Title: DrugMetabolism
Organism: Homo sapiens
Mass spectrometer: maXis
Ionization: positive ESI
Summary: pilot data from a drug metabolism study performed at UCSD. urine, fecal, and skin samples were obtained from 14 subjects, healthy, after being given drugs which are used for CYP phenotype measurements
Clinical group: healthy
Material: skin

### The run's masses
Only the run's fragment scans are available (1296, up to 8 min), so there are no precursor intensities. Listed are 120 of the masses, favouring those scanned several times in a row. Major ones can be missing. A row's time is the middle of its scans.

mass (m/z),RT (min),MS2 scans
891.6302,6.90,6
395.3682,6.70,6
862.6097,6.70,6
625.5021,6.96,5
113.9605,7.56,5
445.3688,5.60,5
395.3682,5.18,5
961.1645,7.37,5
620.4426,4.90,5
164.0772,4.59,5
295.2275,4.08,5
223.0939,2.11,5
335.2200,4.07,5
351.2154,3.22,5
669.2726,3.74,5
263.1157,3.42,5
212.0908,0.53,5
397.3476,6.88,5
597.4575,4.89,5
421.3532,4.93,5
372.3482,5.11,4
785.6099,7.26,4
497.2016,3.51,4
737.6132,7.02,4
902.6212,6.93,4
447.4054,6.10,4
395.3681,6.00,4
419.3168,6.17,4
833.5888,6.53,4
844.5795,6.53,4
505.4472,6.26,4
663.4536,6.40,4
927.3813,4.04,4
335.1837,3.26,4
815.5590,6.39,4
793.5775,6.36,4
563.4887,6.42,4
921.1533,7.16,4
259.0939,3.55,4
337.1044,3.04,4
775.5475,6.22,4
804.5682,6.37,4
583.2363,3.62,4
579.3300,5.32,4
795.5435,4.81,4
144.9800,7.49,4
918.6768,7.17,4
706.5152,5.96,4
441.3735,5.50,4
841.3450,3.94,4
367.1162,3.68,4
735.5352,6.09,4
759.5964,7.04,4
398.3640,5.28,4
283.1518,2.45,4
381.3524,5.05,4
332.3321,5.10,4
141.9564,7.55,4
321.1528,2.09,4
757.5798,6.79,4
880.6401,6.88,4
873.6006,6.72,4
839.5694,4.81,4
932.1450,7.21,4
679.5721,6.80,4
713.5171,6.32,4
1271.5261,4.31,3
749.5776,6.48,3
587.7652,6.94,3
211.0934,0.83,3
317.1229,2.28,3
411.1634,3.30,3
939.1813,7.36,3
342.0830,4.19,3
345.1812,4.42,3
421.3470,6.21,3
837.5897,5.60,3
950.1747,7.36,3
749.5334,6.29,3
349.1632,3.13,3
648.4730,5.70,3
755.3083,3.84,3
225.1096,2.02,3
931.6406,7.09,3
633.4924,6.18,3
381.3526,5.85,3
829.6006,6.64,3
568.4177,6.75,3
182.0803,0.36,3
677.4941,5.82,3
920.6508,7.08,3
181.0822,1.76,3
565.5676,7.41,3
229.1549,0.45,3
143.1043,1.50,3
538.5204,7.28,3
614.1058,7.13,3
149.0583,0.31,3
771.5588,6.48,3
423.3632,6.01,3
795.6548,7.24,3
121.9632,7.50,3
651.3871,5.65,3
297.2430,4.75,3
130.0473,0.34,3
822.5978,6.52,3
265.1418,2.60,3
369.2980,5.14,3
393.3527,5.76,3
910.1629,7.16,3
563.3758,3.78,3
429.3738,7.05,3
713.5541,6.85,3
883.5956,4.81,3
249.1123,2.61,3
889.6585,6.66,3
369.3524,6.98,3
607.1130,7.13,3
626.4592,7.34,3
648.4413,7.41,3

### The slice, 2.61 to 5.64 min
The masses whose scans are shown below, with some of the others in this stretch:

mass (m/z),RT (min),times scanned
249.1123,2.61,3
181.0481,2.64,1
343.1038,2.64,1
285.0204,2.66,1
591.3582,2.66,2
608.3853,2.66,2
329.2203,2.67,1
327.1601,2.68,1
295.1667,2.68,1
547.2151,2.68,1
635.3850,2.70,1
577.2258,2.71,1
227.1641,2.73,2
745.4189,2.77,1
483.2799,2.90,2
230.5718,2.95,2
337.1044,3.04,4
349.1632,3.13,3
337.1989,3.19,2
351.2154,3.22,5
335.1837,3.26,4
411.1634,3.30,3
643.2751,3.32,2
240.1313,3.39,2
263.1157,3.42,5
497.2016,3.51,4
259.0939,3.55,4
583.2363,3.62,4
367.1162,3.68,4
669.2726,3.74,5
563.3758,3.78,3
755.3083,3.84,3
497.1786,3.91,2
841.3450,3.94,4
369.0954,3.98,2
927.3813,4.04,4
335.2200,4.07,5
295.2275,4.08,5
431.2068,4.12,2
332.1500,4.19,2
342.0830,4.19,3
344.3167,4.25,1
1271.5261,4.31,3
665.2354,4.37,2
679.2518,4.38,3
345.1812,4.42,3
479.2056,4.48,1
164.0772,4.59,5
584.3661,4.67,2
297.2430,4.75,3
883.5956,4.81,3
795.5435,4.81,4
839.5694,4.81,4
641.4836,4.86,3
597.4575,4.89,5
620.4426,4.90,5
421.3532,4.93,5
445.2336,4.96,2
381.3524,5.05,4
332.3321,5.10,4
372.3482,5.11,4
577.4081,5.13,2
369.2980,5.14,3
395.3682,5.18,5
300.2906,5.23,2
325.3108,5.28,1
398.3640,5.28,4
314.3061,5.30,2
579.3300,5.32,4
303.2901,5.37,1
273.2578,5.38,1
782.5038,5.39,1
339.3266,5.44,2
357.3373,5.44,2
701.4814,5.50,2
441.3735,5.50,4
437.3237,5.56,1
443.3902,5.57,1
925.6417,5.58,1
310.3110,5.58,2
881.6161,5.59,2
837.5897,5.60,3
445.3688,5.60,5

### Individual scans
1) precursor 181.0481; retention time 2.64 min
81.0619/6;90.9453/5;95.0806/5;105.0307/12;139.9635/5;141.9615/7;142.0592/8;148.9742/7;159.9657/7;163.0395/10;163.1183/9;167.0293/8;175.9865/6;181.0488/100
Best ion formula, uncertain: C9H9O4+. A better scan would help confirm this.

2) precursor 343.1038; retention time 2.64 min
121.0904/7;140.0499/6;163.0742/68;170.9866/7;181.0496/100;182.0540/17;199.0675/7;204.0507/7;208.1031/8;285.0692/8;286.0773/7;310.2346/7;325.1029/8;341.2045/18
Ion formula C15H19O9+; adduct and structure open. A better scan would help confirm this. Estimated probability 0.95.
Peak formulas, by exact mass:
181.0496: C9H9O4+
163.0742: C10H11O2+
Chance of each structure for C15H20O10 [M+H-H2O]+:
COc1cc(C(=O)OCC2OC(O)C(O)C(O)C2O)cc(OC)c1O (25%)
Benzoic acid + 1O, 2MeO, O-Hex, COc1cc(C(=O)OC2OC(CO)C(O)C(O)C2O)cc(OC)c1O (5%)
something else (70%)

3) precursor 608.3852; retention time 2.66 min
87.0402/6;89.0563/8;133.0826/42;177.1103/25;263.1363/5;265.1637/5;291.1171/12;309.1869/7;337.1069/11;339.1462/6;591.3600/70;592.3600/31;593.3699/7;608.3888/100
C26H54O14, seen as [M+NH4]+; assigned to HO-PEG13-OH, OCCOCCOCCOCCOCCOCCOCCOCCOCCOCCOCCOCCOCCO.

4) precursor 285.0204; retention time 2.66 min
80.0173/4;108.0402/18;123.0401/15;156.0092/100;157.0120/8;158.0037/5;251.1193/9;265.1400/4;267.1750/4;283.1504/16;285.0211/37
[M+H]+ of C10H9ClN4O2S; best candidate, uncertain: Sulfachloropyridazine, Nc1ccc(S(=O)(=O)Nc2ccc(Cl)nn2)cc1. Estimated probability 0.58.
Peak formulas, by exact mass:
285.0211: precursor
80.0173: CH6NOS+
Chance of each structure for C10H9ClN4O2S [M+H]+:
Sulfachloropyridazine, Nc1ccc(S(=O)(=O)Nc2ccc(Cl)nn2)cc1 (58%)
Sulfaclozine, Nc1ccc(S(=O)(=O)Nc2cncc(Cl)n2)cc1 (34%)
something else (8%)

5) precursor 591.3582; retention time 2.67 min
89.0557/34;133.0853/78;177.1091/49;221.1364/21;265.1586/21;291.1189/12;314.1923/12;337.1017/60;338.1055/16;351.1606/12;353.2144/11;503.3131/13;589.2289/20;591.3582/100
Elutes with scan 3, and together they fit one molecule, C26H54O14, as [M+NH4]+ there and [M+H]+ here. That would make the ion C26H55O14+.

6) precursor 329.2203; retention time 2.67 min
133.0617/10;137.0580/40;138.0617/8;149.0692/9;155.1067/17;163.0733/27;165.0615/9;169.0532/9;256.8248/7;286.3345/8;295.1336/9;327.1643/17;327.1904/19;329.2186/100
C15H29N4O4+; most likely C15H28N4O4 as [M+H]+. No structure assigned. Estimated probability 0.83. Class: Carboxylic acids and derivatives. A better scan would help confirm this.
Peak formulas, by exact mass:
329.2186: precursor
155.1067: C9H15O2+
149.0692: C8H9N2O+
133.0617: C4H9N2O3+

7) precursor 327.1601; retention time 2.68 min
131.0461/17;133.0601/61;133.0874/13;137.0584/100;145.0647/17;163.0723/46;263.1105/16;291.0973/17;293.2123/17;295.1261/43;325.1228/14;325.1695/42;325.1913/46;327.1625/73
Unknown.

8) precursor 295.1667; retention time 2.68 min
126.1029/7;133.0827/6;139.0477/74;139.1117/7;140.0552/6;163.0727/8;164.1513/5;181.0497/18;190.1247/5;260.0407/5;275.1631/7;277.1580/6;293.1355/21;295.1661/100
Best ion formula, uncertain: C15H23N2O4+. A better scan would help confirm this.

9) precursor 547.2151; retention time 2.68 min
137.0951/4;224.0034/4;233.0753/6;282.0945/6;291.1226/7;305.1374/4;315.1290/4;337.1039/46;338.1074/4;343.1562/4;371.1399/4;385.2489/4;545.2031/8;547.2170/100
Best ion formula, uncertain: C26H36NaO11+. Another ion of the same compound would help confirm this. Estimated probability 0.60.
Peak formulas, by exact mass:
547.2170: precursor
343.1562: C13H27O10+
337.1039: C18H18NaO5+
315.1290: C11H23O10+
291.1226: C16H19O5+
233.0753: C11H14NaO4+
137.0951: C9H13O+

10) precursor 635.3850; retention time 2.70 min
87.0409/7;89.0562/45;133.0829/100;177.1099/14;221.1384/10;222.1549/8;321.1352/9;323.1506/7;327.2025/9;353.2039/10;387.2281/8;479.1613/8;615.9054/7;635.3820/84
Best ion formula, uncertain: C28H59O15+. A better scan would help confirm this. Much of the strong signal is not assigned to this ion.

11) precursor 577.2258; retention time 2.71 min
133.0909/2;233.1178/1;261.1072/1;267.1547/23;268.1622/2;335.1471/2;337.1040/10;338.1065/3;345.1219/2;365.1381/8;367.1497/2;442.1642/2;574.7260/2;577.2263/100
C27H38NaO12+; most likely C27H38O12 as [M+Na]+. No structure assigned. Another ion of the same compound would help confirm this. Estimated probability 0.86.
Peak formulas, by exact mass:
577.2263: precursor
367.1497: C20H24NaO5+
337.1040: C18H18NaO5+
267.1547: C13H24NaO4+
261.1072: C13H18NaO4+
233.1178: C14H17O3+

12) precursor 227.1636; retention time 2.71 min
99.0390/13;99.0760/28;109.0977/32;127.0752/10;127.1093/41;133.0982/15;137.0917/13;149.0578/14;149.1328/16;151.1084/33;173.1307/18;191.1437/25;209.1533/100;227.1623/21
C13H23O3+; most likely C13H22O3 as [M+H]+. No structure assigned.

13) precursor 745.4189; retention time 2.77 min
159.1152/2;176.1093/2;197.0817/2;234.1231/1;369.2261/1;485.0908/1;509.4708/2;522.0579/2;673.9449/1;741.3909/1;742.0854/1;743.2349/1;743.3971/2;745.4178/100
Ion formula C32H66NaO17+; adduct and structure open. Another ion of the same compound would help confirm this.

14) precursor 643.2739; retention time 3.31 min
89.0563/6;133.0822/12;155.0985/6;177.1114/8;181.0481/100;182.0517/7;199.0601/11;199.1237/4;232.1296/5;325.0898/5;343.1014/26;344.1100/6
C34H43O12+; most likely C34H42O12 as [M+H]+. No structure assigned. Estimated probability 0.93. Class: Tannins.
Peak formulas, by exact mass:
343.1014: C15H19O9+
325.0898: C15H17O8+
199.0601: C9H11O5+
181.0481: C9H9O4+
177.1114: C8H17O4+
Chance of each structure for C34H42O12 [M+H]+:
COc1cc(C(=O)OCC2OC(OC(CCCCc3ccc(O)cc3)CCc3ccc(O)cc3)C(O)C(O)C2O)cc(OC)c1O (in silico) (19%)
something else (81%)

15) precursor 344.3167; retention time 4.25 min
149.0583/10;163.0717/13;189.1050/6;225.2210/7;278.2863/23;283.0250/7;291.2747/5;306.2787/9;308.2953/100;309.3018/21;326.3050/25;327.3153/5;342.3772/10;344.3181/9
C20H42NO3+; most likely C20H41NO3 as [M+H]+. No structure assigned. Estimated probability 0.93.
Peak formulas, by exact mass:
344.3181: precursor
326.3050: C20H40NO2+ loss of H2O
308.2953: C20H38NO+ loss of 2 H2O
225.2210: C15H29O+

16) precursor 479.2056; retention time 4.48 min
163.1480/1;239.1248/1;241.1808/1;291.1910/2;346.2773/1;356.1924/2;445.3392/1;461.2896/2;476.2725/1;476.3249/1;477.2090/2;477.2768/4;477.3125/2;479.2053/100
Small ions: 163.1480 C12H19+.

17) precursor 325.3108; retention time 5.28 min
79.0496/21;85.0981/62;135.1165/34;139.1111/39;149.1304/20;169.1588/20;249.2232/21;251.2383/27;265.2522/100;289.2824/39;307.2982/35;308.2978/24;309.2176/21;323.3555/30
Best ion formula, uncertain: C21H41O2+.

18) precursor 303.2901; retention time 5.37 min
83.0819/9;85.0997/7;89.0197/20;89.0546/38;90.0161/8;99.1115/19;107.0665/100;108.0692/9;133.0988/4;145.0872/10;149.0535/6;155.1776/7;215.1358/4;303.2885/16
Small ions: 155.1776 C11H23+, 85.0997 C6H13+.

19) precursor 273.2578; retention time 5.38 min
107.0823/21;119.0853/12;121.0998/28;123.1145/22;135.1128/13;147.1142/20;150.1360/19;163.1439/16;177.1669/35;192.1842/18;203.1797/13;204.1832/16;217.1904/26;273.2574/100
Ion formula C20H33+; adduct and structure open. Much of the strong signal is not assigned to this ion.

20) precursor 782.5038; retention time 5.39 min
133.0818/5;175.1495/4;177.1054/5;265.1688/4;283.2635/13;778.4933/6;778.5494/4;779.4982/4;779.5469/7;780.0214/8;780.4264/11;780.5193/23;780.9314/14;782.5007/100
No annotation.

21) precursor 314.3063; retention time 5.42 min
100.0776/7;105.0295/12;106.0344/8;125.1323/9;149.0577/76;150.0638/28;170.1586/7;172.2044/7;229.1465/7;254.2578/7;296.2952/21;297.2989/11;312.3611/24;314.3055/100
Best ion formula, uncertain: C19H40NO2+.

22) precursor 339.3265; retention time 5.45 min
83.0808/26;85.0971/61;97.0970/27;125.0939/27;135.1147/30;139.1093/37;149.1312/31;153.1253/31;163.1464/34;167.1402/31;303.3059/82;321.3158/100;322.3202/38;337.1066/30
Ion formula C22H43O2+; adduct and structure open. Estimated probability 1.00.
Peak formulas, by exact mass:
321.3158: C22H41O+ loss of H2O
303.3059: C22H39+ loss of 2 H2O
163.1464: C12H19+
153.1253: C10H17O+
149.1312: C11H17+
135.1147: C10H15+
125.0939: C8H13O+

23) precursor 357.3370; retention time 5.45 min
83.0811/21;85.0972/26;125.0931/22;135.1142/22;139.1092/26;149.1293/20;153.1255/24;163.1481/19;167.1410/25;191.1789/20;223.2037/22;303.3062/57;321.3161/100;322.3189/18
C22H45O3+; most likely C22H44O3 as [M+H]+. No structure assigned. Estimated probability 0.98.
Peak formulas, by exact mass:
321.3161: C22H41O+ loss of 2 H2O
303.3062: C22H39+ loss of 3 H2O
191.1789: C14H23+
167.1410: C11H19O+
163.1481: C12H19+
153.1255: C10H17O+

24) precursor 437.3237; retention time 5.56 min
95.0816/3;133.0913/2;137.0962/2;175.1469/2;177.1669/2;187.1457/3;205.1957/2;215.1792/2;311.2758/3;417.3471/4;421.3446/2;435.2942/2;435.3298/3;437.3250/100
Best ion formula, uncertain: C24H46NaO5+. Another ion of the same compound would help confirm this.

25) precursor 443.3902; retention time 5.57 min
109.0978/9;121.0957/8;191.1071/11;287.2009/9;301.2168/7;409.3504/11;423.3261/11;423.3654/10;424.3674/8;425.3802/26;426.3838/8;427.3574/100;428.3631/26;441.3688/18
Best ion formula, uncertain: C30H51O2+. Estimated probability 0.73.
Peak formulas, by exact mass:
427.3574: C29H47O2+ loss of CH4
425.3802: C30H49O+ loss of H2O
301.2168: C20H29O2+
287.2009: C19H27O2+
191.1071: C12H15O2+

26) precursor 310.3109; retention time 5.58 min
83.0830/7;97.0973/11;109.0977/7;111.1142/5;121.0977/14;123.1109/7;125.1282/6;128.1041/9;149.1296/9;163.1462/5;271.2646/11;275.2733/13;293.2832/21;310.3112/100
Probably FA 20:1 amide, C20H39NO, as [M+H]+.

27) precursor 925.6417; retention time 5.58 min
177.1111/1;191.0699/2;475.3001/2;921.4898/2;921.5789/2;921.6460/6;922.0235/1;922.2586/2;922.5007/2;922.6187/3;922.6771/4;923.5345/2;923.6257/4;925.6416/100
Best ion formula, uncertain: C46H94NaO16+. Another ion of the same compound would help confirm this.

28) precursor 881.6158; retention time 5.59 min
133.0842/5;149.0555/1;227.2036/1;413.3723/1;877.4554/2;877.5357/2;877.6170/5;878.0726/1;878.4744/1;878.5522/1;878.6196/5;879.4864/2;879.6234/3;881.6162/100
Best ion formula, uncertain: C44H90NaO15+. Another ion of the same compound would help confirm this.

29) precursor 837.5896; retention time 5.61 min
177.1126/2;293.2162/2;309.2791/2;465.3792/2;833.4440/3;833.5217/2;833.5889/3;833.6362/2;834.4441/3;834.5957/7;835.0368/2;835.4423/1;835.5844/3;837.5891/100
Best ion formula, uncertain: C42H86NaO14+. Another ion of the same compound would help confirm this.

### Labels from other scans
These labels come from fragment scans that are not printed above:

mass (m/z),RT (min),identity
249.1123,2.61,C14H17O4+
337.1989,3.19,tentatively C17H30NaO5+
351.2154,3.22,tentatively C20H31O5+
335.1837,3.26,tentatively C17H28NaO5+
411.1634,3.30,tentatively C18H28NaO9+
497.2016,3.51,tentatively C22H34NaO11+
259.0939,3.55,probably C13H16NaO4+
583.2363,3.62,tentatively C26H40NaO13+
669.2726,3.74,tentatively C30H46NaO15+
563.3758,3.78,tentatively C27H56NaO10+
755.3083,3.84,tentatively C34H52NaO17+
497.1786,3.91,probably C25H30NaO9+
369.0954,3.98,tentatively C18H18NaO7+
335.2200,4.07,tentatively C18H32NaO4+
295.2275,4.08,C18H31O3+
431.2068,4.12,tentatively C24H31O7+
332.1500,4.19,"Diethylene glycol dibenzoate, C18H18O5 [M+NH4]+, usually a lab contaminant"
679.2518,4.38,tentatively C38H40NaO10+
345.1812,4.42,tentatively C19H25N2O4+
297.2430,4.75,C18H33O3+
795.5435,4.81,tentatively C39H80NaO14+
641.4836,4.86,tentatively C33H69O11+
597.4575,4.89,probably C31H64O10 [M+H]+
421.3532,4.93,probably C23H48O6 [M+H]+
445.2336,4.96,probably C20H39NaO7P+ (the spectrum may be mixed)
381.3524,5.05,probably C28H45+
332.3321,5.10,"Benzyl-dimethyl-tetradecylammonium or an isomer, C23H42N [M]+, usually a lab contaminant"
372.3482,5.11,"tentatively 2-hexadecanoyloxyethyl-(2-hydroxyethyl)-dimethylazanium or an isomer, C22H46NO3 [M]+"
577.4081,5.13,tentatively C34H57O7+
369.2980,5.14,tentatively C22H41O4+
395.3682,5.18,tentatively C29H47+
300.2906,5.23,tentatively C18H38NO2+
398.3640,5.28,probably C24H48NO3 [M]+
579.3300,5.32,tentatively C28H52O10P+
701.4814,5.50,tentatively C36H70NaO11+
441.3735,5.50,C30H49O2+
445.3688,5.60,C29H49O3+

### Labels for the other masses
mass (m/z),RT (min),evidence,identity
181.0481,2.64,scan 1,tentatively C9H9O4+
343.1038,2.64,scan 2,probably C15H19O9+
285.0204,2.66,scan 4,"tentatively Sulfachloropyridazine, C10H9ClN4O2S [M+H]+, often an added standard"
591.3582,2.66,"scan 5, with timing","probably [M+H]+ of the molecule that gives 608.3853 (likely HO-PEG13-OH), usually a lab contaminant"
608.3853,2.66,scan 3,"likely HO-PEG13-OH, C26H54O14 [M+NH4]+, usually a lab contaminant"
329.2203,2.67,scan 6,probably C15H28N4O4 [M+H]+
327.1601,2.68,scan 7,unknown
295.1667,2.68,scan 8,tentatively C15H23N2O4+
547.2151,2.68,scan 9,tentatively C26H36NaO11+
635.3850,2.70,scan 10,"tentatively C28H59O15+ (the spectrum may be mixed), in a PEG-type series, so probably a contaminant"
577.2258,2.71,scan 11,probably C27H38O12 [M+Na]+
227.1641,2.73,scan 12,probably C13H22O3 [M+H]+
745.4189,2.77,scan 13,probably C32H66NaO17+
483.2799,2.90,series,"likely an ethoxylated polymer, one of a series 44.026 Da apart in neutral mass"
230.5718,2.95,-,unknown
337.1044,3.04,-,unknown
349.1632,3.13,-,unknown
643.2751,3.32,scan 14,probably C34H42O12 [M+H]+
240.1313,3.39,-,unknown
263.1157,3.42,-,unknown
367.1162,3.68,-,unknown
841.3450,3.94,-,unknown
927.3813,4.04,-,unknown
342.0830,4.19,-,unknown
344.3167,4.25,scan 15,probably C20H41NO3 [M+H]+
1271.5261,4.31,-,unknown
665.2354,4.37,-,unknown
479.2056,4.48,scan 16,unknown
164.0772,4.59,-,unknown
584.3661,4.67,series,"likely an ethoxylated polymer, one of a series 44.026 Da apart in neutral mass"
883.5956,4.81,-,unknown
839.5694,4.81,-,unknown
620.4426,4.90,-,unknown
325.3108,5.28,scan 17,tentatively C21H41O2+
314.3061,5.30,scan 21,tentatively C19H40NO2+
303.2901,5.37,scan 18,unknown
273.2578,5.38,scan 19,probably C20H33+ (the spectrum may be mixed)
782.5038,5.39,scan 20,unknown
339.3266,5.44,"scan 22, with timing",probably [M+H-H2O]+ of the molecule that gives 357.3373 (C22H44O3)
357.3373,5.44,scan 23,probably C22H44O3 [M+H]+
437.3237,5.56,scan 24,tentatively C24H46NaO5+
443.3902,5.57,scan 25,tentatively C30H51O2+
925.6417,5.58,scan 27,tentatively C46H94NaO16+
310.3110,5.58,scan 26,"likely FA 20:1 amide, C20H39NO [M+H]+"
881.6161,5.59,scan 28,tentatively C44H90NaO15+
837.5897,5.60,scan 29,tentatively C42H86NaO14+

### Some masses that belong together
- At 2.66 min, 2 masses probably come from one molecule, likely HO-PEG13-OH (C26H54O14), usually a lab contaminant: 608.3853 [M+NH4]+ and 591.3582 [M+H]+.
- At 5.44 min, 2 masses probably come from one molecule, C22H44O3: 357.3373 [M+H]+ and 339.3266 [M+H-H2O]+.